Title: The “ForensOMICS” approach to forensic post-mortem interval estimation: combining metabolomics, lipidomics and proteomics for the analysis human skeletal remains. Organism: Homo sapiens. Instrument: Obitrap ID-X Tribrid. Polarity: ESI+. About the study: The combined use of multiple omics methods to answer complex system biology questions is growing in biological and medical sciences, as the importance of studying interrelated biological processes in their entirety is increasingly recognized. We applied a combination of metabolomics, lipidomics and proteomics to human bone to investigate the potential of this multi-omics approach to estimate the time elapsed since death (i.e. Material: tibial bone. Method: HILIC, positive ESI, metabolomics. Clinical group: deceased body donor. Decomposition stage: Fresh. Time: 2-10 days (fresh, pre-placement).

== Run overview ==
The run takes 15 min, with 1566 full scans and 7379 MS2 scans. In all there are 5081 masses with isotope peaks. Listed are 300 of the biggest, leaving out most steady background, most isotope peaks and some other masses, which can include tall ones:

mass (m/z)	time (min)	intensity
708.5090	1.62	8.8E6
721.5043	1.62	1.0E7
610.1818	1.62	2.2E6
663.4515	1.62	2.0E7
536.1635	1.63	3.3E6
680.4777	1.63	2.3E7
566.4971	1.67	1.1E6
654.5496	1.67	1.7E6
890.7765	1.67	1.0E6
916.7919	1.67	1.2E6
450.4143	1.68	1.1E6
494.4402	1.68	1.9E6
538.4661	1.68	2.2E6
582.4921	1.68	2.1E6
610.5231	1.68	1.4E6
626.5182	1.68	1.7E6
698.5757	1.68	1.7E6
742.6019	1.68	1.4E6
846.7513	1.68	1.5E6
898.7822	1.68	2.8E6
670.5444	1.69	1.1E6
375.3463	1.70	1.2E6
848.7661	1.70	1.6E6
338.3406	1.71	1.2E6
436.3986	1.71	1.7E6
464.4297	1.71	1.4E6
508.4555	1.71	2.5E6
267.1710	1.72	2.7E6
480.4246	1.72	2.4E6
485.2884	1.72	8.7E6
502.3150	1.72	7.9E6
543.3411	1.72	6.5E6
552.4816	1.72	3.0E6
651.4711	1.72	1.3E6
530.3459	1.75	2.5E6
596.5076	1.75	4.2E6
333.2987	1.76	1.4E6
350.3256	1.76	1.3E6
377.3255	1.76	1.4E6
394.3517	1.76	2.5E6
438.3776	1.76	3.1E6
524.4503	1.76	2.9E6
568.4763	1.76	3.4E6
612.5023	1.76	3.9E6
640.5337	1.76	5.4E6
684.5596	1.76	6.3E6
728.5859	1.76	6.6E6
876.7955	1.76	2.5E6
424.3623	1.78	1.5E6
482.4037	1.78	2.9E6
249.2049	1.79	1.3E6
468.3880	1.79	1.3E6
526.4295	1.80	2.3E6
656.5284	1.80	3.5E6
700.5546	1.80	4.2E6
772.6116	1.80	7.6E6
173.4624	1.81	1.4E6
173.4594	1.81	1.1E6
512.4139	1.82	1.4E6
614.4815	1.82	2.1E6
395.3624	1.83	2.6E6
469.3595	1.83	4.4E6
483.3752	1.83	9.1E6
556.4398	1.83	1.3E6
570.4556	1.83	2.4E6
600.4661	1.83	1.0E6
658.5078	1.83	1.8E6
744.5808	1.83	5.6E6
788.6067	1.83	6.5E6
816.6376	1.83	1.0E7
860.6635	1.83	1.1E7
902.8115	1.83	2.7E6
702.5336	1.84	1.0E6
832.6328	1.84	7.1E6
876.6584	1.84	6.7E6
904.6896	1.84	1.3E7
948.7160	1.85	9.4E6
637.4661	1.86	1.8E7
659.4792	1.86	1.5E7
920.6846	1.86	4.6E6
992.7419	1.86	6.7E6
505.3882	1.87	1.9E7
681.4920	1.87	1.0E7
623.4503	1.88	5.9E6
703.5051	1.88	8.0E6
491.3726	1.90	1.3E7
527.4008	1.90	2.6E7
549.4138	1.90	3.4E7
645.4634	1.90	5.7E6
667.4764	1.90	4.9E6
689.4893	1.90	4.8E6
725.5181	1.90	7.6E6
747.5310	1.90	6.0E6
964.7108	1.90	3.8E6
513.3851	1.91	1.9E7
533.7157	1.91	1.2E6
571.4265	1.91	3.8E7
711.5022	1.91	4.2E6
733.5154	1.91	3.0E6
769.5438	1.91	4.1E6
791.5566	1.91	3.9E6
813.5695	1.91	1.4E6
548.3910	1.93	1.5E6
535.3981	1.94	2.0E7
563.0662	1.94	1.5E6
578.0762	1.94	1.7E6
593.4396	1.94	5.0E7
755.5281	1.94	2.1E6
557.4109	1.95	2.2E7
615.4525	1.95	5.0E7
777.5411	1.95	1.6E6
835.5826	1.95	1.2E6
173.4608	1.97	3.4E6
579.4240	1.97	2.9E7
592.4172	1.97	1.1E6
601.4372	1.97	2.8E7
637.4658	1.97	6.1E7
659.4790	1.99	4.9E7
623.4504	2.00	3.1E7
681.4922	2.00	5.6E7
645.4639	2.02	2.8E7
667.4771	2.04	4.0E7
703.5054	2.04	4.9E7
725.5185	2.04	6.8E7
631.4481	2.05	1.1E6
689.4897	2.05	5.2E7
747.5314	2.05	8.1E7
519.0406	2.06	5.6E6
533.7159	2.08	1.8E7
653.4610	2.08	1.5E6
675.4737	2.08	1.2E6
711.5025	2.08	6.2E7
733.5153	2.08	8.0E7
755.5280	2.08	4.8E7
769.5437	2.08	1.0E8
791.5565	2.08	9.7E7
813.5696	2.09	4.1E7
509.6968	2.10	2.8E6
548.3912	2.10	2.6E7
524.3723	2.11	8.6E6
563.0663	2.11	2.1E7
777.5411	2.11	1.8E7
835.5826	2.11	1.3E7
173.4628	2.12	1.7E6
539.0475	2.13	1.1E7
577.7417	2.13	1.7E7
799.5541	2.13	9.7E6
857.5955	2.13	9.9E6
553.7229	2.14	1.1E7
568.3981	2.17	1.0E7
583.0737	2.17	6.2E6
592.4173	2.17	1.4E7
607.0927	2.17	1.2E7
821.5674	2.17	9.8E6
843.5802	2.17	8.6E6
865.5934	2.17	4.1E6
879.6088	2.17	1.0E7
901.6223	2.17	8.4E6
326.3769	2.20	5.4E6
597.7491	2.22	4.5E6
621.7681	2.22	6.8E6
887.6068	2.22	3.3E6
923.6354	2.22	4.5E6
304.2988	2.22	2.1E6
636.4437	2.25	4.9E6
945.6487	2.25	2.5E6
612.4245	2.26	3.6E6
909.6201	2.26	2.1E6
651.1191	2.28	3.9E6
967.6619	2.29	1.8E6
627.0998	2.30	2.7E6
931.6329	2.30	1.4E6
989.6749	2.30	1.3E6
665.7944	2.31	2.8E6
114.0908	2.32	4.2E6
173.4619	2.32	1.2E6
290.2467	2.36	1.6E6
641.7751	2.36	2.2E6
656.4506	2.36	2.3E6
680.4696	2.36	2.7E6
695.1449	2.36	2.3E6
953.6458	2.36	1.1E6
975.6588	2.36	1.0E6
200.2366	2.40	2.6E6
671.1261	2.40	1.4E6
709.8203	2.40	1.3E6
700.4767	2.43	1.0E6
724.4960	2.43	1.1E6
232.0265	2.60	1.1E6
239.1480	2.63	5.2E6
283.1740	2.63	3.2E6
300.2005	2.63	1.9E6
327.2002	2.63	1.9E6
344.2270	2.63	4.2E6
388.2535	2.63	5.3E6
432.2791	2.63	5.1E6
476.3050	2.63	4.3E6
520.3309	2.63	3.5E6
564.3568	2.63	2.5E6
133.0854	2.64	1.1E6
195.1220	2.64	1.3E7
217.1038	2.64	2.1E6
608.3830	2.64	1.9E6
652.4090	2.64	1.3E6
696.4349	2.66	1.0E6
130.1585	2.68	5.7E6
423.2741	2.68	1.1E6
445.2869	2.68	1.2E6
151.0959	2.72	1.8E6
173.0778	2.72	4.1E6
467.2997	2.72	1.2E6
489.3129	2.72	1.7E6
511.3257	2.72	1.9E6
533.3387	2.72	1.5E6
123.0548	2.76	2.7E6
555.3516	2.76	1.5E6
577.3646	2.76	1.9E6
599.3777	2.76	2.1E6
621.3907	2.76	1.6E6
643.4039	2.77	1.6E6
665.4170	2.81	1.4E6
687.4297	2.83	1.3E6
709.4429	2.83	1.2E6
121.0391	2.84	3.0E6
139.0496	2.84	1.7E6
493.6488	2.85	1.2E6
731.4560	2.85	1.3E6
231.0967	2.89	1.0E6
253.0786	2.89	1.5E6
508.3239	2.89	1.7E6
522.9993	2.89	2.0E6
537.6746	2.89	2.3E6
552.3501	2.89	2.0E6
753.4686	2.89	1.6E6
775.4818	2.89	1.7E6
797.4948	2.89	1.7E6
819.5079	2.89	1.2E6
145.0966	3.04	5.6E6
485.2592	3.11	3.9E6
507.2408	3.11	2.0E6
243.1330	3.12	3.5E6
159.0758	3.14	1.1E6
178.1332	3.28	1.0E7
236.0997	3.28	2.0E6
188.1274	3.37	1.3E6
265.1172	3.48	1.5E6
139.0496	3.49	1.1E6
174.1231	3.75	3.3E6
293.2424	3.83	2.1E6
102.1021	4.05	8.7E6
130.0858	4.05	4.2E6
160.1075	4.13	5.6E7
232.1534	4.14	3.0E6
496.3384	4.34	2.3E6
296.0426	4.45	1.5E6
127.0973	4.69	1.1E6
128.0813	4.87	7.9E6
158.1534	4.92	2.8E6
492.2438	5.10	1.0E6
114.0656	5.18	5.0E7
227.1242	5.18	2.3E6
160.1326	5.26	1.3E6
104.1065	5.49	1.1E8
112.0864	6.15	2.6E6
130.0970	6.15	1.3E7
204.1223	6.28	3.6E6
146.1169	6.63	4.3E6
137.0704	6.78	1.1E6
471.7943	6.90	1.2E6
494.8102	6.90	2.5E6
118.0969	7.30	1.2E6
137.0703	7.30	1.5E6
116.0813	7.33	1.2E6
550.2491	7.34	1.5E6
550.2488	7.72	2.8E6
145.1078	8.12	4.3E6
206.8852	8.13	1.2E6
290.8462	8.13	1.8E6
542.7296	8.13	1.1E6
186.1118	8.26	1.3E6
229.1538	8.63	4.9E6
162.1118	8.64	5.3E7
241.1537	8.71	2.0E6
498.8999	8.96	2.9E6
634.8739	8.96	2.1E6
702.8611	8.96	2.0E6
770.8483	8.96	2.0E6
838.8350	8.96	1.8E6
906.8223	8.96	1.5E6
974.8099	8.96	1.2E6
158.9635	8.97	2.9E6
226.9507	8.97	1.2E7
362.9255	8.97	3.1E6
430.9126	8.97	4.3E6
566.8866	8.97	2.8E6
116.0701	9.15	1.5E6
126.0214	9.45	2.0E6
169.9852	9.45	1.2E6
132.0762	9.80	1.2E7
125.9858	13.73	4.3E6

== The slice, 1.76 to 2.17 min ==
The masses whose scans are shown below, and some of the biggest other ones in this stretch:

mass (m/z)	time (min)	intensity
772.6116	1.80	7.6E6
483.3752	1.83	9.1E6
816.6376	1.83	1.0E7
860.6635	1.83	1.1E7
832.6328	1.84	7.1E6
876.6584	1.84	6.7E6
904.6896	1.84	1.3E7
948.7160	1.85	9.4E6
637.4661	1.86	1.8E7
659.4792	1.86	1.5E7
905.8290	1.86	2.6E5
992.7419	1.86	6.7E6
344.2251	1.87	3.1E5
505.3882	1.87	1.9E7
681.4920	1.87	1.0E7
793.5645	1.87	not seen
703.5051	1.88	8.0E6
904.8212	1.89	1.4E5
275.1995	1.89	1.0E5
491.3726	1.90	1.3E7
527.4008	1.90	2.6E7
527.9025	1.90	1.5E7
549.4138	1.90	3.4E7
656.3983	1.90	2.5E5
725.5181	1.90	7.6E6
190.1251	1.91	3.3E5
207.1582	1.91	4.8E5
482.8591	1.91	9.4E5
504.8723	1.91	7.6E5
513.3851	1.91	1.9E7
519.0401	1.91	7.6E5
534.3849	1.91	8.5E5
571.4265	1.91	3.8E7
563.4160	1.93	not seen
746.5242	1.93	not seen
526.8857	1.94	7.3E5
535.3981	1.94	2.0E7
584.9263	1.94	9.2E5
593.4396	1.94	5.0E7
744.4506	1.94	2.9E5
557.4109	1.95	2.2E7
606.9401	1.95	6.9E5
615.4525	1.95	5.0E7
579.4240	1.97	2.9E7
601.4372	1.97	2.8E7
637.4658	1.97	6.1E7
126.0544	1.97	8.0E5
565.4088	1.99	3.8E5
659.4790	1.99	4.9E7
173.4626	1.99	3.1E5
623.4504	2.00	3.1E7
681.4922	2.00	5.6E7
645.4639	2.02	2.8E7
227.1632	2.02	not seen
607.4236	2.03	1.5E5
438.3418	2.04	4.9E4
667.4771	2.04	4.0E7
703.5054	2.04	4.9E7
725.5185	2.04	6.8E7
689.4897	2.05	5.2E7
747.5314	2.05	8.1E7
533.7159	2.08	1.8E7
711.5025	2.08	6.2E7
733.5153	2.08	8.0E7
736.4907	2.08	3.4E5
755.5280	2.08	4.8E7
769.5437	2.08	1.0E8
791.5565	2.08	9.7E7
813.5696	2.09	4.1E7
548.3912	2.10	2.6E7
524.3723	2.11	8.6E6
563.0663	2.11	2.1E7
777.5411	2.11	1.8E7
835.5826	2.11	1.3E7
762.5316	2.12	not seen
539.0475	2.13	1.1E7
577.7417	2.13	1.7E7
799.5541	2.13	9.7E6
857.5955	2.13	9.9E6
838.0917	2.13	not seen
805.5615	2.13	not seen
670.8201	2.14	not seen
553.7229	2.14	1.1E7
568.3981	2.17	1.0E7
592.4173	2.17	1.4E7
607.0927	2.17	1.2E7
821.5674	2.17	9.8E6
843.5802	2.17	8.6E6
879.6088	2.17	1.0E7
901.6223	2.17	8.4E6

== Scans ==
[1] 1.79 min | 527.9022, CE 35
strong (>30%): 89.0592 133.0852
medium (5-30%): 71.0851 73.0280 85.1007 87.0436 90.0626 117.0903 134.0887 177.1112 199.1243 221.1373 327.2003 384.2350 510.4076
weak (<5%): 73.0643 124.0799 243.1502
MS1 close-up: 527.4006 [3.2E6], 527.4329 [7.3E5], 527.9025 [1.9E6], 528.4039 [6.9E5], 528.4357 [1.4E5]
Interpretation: Unknown. The spectrum may be mixed.

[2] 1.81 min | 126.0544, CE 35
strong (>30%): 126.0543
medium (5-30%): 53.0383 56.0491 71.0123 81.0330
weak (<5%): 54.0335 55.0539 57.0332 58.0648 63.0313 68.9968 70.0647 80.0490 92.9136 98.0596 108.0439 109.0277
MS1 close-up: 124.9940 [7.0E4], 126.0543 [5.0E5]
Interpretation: Likely formula C6H7NO2 ([M+H]+, ion C6H8NO2+).
Peak formulas, by exact mass: m/z 126.0543 C6H8NO2+ (precursor); m/z 109.0277 C6H5O2+ (NH3 lost); m/z 108.0439 C6H6NO+ (H2O lost); m/z 98.0596 C5H8NO+ (CO lost); m/z 81.0330 C5H5O+ (CH3NO lost); m/z 80.0490 C5H6N+ (CH2O2 lost); m/z 71.0123 C3H3O2+ (C3H5N lost); m/z 70.0647 C4H8N+ (C2O2 lost); m/z 68.9968 C3HO2+ (C3H7N lost); m/z 57.0332 C3H5O+ (C3H3NO lost); m/z 56.0491 C3H6N+ (C3H2O2 lost); m/z 55.0539 C4H7+ (C2HNO2 lost); m/z 54.0335 C3H4N+ (C3H4O2 lost); m/z 53.0383 C4H5+ (C2H3NO2 lost)
Candidates for C6H7NO2 [M+H]+, with the chance of each: 2-methyl-4H-1,4-oxazepin-5-one, CC1=CNC(=O)C=CO1, p=6%; Cc1occc(=O)c1N (in silico), p=4%; Cc1c(N)occc1=O (in silico), p=3%; none of these, p=87%

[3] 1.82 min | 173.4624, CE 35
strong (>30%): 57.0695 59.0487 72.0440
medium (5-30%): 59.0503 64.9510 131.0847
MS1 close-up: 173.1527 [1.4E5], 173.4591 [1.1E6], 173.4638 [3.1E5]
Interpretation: Not annotated. The spectrum may be mixed.

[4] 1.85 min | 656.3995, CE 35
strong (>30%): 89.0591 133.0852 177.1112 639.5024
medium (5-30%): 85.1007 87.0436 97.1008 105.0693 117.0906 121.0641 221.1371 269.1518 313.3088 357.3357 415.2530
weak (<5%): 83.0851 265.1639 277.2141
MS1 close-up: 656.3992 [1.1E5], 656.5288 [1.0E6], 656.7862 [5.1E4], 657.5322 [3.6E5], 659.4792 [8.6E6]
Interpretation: Likely formula C34H54O11 ([M+NH4]+, ion C34H58NO11+). A better scan would help confirm this. The spectrum may be mixed.
Peak formulas, by exact mass: m/z 415.2530 C18H39O10+; m/z 357.3357 C22H45O3+; m/z 313.3088 C20H41O2+; m/z 277.2141 C18H29O2+; m/z 269.1518 C18H21O2+; m/z 221.1371 C10H21O5+; m/z 177.1112 C8H17O4+; m/z 133.0852 C6H13O3+; m/z 121.0641 C8H9O+; m/z 117.0906 C6H13O2+; m/z 105.0693 C8H9+; m/z 97.1008 C7H13+; m/z 89.0591 C4H9O2+; m/z 87.0436 C4H7O2+; m/z 85.1007 C6H13+; m/z 83.0851 C6H11+

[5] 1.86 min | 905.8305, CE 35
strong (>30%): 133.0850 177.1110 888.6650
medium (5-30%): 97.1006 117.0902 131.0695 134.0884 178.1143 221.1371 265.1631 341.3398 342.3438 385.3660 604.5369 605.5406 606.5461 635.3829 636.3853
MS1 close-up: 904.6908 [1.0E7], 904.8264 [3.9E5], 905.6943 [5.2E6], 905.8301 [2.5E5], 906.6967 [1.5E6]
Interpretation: Ion formula probably C57H110NO6+. The spectrum may be mixed.

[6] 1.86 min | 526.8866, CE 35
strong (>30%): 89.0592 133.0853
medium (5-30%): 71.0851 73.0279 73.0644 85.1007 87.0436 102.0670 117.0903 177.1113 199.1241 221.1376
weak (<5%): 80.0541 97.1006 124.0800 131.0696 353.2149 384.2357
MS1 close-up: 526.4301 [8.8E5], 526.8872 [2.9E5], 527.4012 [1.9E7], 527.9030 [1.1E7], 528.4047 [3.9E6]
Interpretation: Unknown. The spectrum may be mixed.

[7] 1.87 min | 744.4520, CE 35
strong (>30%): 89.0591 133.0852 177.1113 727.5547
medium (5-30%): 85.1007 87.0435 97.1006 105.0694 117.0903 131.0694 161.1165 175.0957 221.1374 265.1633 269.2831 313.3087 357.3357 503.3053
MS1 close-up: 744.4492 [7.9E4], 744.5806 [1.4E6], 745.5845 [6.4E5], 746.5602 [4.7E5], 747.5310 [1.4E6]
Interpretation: Likely formula C38H62O13 ([M+NH4]+, ion C38H66NO13+). A better scan would help confirm this. The spectrum may be mixed.
Peak formulas, by exact mass: m/z 503.3053 C22H47O12+; m/z 357.3357 C22H45O3+; m/z 313.3087 C20H41O2+; m/z 269.2831 C18H37O+; m/z 265.1633 C12H25O6+; m/z 221.1374 C10H21O5+; m/z 177.1113 C8H17O4+; m/z 175.0957 C8H15O4+; m/z 161.1165 C8H17O3+; m/z 133.0852 C6H13O3+; m/z 131.0694 C6H11O3+; m/z 117.0903 C6H13O2+; m/z 105.0694 C8H9+; m/z 97.1006 C7H13+; m/z 89.0591 C4H9O2+; m/z 87.0435 C4H7O2+; m/z 85.1007 C6H13+
Candidates for C38H62O13 [M+NH4]+, with the chance of each: CC(c1ccccc1)c1ccc(OCCOCCOCCOCCOCCOCCOCCOCCOCCOCCOCCOCCO)cc1 (in silico), p=9%; OCCOCCOCCOCCOCCOCCOCCOCCOCCOCCOCCOCCOc1ccc(CCc2ccccc2)cc1 (in silico), p=3%; none of these, p=88%

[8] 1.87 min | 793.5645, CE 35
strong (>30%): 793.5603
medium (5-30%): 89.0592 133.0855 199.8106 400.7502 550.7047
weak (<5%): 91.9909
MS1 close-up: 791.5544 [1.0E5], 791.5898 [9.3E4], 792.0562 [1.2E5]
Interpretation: Ion formula probably C40H82NaO13+. Another ion of the same compound would help confirm this.

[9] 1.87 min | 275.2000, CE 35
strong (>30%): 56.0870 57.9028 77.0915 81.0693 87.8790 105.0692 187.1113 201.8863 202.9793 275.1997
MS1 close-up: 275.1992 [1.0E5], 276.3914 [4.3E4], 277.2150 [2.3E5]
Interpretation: Ion formula probably C18H27O2+. Some main peaks are unassigned, so the spectrum may be mixed.

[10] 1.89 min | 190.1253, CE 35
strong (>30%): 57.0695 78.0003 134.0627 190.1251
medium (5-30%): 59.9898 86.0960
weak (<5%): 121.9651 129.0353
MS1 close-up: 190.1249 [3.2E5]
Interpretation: Likely formula C9H19NOS ([M+H]+, ion C9H20NOS+).
Peak formulas, by exact mass: m/z 190.1251 C9H20NOS+ (precursor); m/z 134.0627 C5H12NOS+ (C4H8 lost); m/z 86.0960 C5H12N+ (C4H8OS lost); m/z 78.0003 CH4NOS+ (C8H16 lost); m/z 59.9898 CH2NS+ (C8H18O lost); m/z 57.0695 C4H9+ (C5H11NOS lost)

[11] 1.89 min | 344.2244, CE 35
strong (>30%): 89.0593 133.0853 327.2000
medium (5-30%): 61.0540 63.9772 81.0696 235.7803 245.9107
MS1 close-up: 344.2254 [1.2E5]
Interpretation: No confident match or formula.

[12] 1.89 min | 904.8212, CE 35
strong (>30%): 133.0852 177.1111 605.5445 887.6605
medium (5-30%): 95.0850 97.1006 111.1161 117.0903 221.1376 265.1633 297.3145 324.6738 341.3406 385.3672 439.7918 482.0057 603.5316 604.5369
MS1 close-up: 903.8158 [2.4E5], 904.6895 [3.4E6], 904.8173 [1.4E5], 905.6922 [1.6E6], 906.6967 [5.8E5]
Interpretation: Ion formula probably C57H108NO6+. The spectrum may be mixed.

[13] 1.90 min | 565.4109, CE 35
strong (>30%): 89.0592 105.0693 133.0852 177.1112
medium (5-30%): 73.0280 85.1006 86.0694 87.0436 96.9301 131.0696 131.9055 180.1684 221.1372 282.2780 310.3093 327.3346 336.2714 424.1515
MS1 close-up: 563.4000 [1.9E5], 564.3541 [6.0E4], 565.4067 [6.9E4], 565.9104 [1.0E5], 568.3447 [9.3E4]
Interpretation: Likely multiply charged ion. Another ion of the same compound would help confirm this. The spectrum may be mixed.

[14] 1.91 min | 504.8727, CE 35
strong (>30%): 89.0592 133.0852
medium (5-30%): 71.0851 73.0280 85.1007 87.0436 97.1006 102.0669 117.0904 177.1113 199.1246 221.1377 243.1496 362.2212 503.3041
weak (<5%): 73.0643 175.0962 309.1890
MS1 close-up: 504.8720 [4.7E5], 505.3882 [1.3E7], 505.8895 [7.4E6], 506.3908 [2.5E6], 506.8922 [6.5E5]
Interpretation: No confident match or formula. The spectrum may be mixed.

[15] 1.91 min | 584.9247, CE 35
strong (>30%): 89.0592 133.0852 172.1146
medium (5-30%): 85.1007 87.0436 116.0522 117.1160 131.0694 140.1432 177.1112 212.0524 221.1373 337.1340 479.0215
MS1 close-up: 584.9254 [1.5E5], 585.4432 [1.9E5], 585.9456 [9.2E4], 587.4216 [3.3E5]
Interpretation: Likely multiply charged ion. Another ion of the same compound would help confirm this. The spectrum may be mixed.

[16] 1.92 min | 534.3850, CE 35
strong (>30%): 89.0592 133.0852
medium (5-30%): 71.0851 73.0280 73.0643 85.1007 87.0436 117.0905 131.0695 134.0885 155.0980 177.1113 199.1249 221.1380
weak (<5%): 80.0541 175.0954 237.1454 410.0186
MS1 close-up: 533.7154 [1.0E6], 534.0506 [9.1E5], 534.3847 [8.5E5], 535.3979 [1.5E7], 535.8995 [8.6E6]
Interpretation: No annotation. The spectrum may be mixed.

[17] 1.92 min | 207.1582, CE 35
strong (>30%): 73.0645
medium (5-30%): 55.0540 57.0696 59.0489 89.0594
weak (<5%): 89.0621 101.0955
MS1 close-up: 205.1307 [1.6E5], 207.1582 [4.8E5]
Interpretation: Likely formula C10H22O4 ([M+H]+, ion C10H23O4+).
Peak formulas, by exact mass: m/z 89.0594 C4H9O2+ (C6H14O2 lost); m/z 73.0645 C4H9O+ (C6H14O3 lost); m/z 59.0489 C3H7O+ (C7H16O3 lost); m/z 57.0696 C4H9+ (C6H14O4 lost); m/z 55.0540 C4H7+
Candidates for C10H22O4 [M+H]+, with the chance of each: COCC(C)OCC(C)OCC(C)O, p=23%; 3-[3-(3-methoxypropoxy)propoxy]propan-1-ol, COCCCOCCCOCCCO, p=5%; 1-[1-(2-methoxypropoxy)propan-2-yloxy]propan-2-ol, COC(C)COCC(C)OCC(C)O, p=3%; none of these, p=69%

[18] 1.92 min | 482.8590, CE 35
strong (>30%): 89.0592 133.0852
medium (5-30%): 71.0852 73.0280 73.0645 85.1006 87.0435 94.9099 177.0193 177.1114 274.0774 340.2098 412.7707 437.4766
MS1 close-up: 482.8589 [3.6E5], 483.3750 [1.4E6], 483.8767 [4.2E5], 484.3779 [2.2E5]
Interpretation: No annotation. The spectrum may be mixed.

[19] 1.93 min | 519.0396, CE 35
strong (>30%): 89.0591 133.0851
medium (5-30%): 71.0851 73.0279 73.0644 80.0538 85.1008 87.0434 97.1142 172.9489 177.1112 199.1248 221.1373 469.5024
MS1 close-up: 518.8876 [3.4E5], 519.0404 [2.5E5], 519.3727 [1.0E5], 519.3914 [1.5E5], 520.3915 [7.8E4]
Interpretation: Formula candidates: C25H21BrNaO6+ 0.10. The spectrum may be mixed.

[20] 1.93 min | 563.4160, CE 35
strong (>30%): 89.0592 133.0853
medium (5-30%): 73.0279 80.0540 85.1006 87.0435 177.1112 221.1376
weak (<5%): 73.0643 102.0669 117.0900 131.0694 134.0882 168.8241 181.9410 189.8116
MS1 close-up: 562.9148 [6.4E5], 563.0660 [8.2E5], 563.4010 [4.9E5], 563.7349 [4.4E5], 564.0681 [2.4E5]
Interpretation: Formula candidates: C29H60N2O6P+ 0.10.

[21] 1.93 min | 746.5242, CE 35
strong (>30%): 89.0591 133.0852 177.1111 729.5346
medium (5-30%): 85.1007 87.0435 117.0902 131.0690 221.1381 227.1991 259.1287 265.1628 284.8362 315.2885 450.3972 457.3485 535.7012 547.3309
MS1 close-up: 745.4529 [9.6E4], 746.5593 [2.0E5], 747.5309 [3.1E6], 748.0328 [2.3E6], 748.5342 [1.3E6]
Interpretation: [M+NH4]+ of C36H72O14; a weak lead is CCCCCCCCCCCC(=O)OCCOCCOCCOCCOCCOCCOCCOCCOCCOCCOCCOCCO or something close to it. A better scan would help confirm this.
Peak formulas, by exact mass: m/z 547.3309 C24H51O13+ (C12H25NO lost); m/z 315.2885 C19H39O3+; m/z 265.1628 C12H25O6+; m/z 227.1991 C14H27O2+; m/z 221.1381 C10H21O5+; m/z 177.1111 C8H17O4+; m/z 133.0852 C6H13O3+; m/z 131.0690 C6H11O3+; m/z 117.0902 C6H13O2+; m/z 89.0591 C4H9O2+; m/z 87.0435 C4H7O2+; m/z 85.1007 C6H13+

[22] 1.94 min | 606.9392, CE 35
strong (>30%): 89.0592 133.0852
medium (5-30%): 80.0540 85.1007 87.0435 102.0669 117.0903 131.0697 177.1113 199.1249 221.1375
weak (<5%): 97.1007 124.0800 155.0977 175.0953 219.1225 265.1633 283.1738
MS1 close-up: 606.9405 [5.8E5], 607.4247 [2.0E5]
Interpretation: No annotation.

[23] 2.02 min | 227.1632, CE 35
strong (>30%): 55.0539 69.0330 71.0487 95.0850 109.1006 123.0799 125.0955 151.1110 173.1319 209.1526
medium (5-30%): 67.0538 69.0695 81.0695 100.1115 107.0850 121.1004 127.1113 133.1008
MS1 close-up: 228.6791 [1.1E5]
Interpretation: Ion formula C13H23O3+; adduct and structure open.
Peak formulas, by exact mass: m/z 209.1526 C13H21O2+ (H2O lost); m/z 173.1319 C13H17+ (3 H2O lost); m/z 151.1110 C10H15O+ (C3H8O2 lost); m/z 133.1008 C10H13+; m/z 127.1113 C8H15O+ (C5H8O2 lost); m/z 125.0955 C8H13O+ (C5H10O2 lost); m/z 123.0799 C8H11O+ (C5H12O2 lost); m/z 121.1004 C9H13+ (C4H10O3 lost); m/z 109.1006 C8H13+ (C5H10O3 lost); m/z 107.0850 C8H11+ (C5H12O3 lost); m/z 95.0850 C7H11+ (C6H12O3 lost); m/z 81.0695 C6H9+ (C7H14O3 lost); m/z 71.0487 C4H7O+ (C9H16O2 lost); m/z 69.0695 C5H9+ (C8H14O3 lost); m/z 69.0330 C4H5O+ (C9H18O2 lost); m/z 67.0538 C5H7+ (C8H16O3 lost); m/z 55.0539 C4H7+ (C9H16O3 lost)

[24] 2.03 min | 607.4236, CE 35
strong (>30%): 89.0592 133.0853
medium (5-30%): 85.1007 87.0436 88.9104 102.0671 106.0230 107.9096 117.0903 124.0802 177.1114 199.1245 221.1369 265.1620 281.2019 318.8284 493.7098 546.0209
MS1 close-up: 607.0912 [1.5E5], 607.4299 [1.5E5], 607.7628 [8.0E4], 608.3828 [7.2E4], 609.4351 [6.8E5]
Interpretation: No confident match or formula.

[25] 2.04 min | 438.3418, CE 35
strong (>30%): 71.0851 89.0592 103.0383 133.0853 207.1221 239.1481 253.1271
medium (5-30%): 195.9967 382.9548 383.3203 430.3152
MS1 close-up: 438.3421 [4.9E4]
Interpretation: Likely formula C22H44O7 ([M+NH4]+, ion C22H48NO7+).
Peak formulas, by exact mass: m/z 253.1271 C10H21O7+ (C12H27N lost); m/z 239.1481 C10H23O6+ (C12H25NO lost); m/z 207.1221 C9H19O5+; m/z 133.0853 C6H13O3+; m/z 103.0383 C4H7O3+; m/z 89.0592 C4H9O2+; m/z 71.0851 C5H11+
Candidates for C22H44O7 [M+NH4]+, with the chance of each: 3,6,9,12,15-Pentaoxaheptacosanoicacid, CCCCCCCCCCCCOCCOCCOCCOCCOCC(=O)O, p=13%; CCCCCCCCOCCOCCOCCOCCOCC(=O)OC(C)(C)C, p=4%; none of these, p=83%

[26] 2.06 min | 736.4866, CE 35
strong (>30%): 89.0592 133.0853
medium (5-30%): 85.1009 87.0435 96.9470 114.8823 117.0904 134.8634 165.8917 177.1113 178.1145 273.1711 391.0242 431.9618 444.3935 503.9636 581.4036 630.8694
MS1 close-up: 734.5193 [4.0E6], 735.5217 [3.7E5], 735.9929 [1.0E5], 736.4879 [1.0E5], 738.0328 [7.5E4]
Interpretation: Unassigned. The spectrum may be mixed.

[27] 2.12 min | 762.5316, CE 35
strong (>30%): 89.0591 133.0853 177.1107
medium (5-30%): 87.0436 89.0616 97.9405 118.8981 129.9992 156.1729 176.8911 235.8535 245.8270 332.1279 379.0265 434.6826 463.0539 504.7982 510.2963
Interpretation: No annotation.

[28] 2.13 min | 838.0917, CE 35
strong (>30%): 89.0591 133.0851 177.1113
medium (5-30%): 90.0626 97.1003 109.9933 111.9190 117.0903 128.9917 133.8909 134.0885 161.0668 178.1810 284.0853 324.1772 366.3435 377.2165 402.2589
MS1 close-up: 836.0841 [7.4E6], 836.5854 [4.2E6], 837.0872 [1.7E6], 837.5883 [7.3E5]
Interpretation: Unassigned.

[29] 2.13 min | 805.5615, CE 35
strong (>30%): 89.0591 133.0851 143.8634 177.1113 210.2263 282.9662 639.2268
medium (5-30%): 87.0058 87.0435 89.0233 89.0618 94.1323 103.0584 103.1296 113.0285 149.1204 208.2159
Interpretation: Not annotated.

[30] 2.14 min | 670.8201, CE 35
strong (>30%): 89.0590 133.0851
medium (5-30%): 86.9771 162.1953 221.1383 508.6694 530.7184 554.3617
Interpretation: No annotation.

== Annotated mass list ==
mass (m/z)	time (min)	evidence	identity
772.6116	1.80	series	likely an ethoxylated polymer, in a series 44.026 Da apart in neutral mass
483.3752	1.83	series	likely an ethoxylated polymer, in a series 44.026 Da apart in neutral mass
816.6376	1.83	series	likely an ethoxylated polymer, in a series 44.026 Da apart in neutral mass
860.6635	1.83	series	likely an ethoxylated polymer, in a series 44.026 Da apart in neutral mass
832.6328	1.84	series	likely an ethoxylated polymer, in a series 44.026 Da apart in neutral mass
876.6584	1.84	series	likely an ethoxylated polymer, in a series 44.026 Da apart in neutral mass
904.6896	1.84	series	likely an ethoxylated polymer, in a series 44.026 Da apart in neutral mass
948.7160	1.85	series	likely an ethoxylated polymer, in a series 44.026 Da apart in neutral mass
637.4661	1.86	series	likely an ethoxylated polymer, in a series 44.026 Da apart in neutral mass
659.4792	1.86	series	likely an ethoxylated polymer, in a series 44.026 Da apart in neutral mass
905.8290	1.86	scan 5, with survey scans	probably an isotope peak of 902.8115
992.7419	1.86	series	likely an ethoxylated polymer, in a series 44.026 Da apart in neutral mass
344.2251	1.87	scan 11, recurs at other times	unknown (perhaps background, or a peak's tail)
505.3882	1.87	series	likely an ethoxylated polymer, in a series 44.026 Da apart in neutral mass
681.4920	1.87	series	likely an ethoxylated polymer, in a series 44.026 Da apart in neutral mass
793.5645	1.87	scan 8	tentatively C40H82NaO13+ (not in the survey scan, so doubtful)
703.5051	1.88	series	likely an ethoxylated polymer, in a series 44.026 Da apart in neutral mass
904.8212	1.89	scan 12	perhaps an isotope peak of C57H108NO6+
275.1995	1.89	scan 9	tentatively C18H27O2+ (the spectrum may be mixed)
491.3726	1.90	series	likely an ethoxylated polymer, in a series 44.026 Da apart in neutral mass
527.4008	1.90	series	likely an ethoxylated polymer, in a series 44.026 Da apart in neutral mass
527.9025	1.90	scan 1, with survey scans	probably an isotope peak of 527.4008
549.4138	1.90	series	likely an ethoxylated polymer, in a series 44.026 Da apart in neutral mass
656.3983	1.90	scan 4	probably C34H54O11 [M+NH4]+ (the spectrum may be mixed), in a PEG-type series, so probably a contaminant
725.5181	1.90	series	likely an ethoxylated polymer, in a series 44.026 Da apart in neutral mass
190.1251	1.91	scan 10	probably C9H19NOS [M+H]+
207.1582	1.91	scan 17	probably C10H22O4 [M+H]+
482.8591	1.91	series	likely an ethoxylated polymer, in a series 44.026 Da apart in neutral mass
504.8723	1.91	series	likely an ethoxylated polymer, in a series 44.026 Da apart in neutral mass
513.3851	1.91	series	likely an ethoxylated polymer, in a series 44.026 Da apart in neutral mass
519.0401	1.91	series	likely an ethoxylated polymer, in a series 44.026 Da apart in neutral mass
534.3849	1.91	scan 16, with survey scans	probably an isotope peak of 533.7157
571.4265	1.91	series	likely an ethoxylated polymer, in a series 44.026 Da apart in neutral mass
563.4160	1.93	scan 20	unknown
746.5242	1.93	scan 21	tentatively CCCCCCCCCCCC(=O)OCCOCCOCCOCCOCCOCCOCCOCCOCCOCCOCCOCCO or an isomer, C36H72O14 [M+NH4]+, usually a lab contaminant (not in the survey scan, so doubtful)
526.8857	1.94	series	likely an ethoxylated polymer, in a series 44.026 Da apart in neutral mass
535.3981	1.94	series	likely an ethoxylated polymer, in a series 44.026 Da apart in neutral mass
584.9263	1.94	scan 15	probably a multiply charged ion, in a PEG-type series, so probably a contaminant
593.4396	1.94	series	likely an ethoxylated polymer, in a series 44.026 Da apart in neutral mass
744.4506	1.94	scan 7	probably C38H62O13 [M+NH4]+ (the spectrum may be mixed), in a PEG-type series, so probably a contaminant
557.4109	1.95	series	likely an ethoxylated polymer, in a series 44.026 Da apart in neutral mass
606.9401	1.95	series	likely an ethoxylated polymer, in a series 44.026 Da apart in neutral mass
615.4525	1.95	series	likely an ethoxylated polymer, in a series 44.026 Da apart in neutral mass
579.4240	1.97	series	likely an ethoxylated polymer, in a series 44.026 Da apart in neutral mass
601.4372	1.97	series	likely an ethoxylated polymer, in a series 44.026 Da apart in neutral mass
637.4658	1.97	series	likely an ethoxylated polymer, in a series 44.026 Da apart in neutral mass
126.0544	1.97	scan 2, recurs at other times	probably C6H7NO2 [M+H]+ (perhaps background, or a peak's tail)
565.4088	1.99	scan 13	probably a multiply charged ion, in a PEG-type series, so probably a contaminant
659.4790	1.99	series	likely an ethoxylated polymer, in a series 44.026 Da apart in neutral mass
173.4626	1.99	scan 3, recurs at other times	unknown (perhaps background, or a peak's tail)
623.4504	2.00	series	likely an ethoxylated polymer, in a series 44.026 Da apart in neutral mass
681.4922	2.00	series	likely an ethoxylated polymer, in a series 44.026 Da apart in neutral mass
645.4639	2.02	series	likely an ethoxylated polymer, in a series 44.026 Da apart in neutral mass
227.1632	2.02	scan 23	C13H23O3+ (not in the survey scan, so doubtful)
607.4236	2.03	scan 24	unknown
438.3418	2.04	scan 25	probably C22H44O7 [M+NH4]+
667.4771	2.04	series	likely an ethoxylated polymer, in a series 44.026 Da apart in neutral mass
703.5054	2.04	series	likely an ethoxylated polymer, in a series 44.026 Da apart in neutral mass
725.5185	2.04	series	likely an ethoxylated polymer, in a series 44.026 Da apart in neutral mass
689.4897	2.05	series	likely an ethoxylated polymer, in a series 44.026 Da apart in neutral mass
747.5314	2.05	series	likely an ethoxylated polymer, in a series 44.026 Da apart in neutral mass
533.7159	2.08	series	likely an ethoxylated polymer, in a series 44.026 Da apart in neutral mass
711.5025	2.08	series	likely an ethoxylated polymer, in a series 44.026 Da apart in neutral mass
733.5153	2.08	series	likely an ethoxylated polymer, in a series 44.026 Da apart in neutral mass
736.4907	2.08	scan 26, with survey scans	probably an isotope peak of 735.9909
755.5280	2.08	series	likely an ethoxylated polymer, in a series 44.026 Da apart in neutral mass
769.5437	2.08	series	likely an ethoxylated polymer, in a series 44.026 Da apart in neutral mass
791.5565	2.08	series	likely an ethoxylated polymer, in a series 44.026 Da apart in neutral mass
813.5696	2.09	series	likely an ethoxylated polymer, in a series 44.026 Da apart in neutral mass
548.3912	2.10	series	likely an ethoxylated polymer, in a series 44.026 Da apart in neutral mass
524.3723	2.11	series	likely an ethoxylated polymer, in a series 44.026 Da apart in neutral mass
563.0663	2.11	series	likely an ethoxylated polymer, in a series 44.026 Da apart in neutral mass
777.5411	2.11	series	likely an ethoxylated polymer, in a series 44.026 Da apart in neutral mass
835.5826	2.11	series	likely an ethoxylated polymer, in a series 44.026 Da apart in neutral mass
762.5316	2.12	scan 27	unknown
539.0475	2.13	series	likely an ethoxylated polymer, in a series 44.026 Da apart in neutral mass
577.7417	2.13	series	likely an ethoxylated polymer, in a series 44.026 Da apart in neutral mass
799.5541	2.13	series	likely an ethoxylated polymer, in a series 44.026 Da apart in neutral mass
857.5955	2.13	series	likely an ethoxylated polymer, in a series 44.026 Da apart in neutral mass
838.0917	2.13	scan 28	unknown
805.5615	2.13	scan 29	unknown
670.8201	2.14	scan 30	unknown
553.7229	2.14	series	likely an ethoxylated polymer, in a series 44.026 Da apart in neutral mass
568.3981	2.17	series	likely an ethoxylated polymer, in a series 44.026 Da apart in neutral mass
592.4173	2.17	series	likely an ethoxylated polymer, in a series 44.026 Da apart in neutral mass
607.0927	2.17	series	likely an ethoxylated polymer, in a series 44.026 Da apart in neutral mass
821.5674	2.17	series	likely an ethoxylated polymer, in a series 44.026 Da apart in neutral mass
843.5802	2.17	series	likely an ethoxylated polymer, in a series 44.026 Da apart in neutral mass
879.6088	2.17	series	likely an ethoxylated polymer, in a series 44.026 Da apart in neutral mass
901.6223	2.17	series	likely an ethoxylated polymer, in a series 44.026 Da apart in neutral mass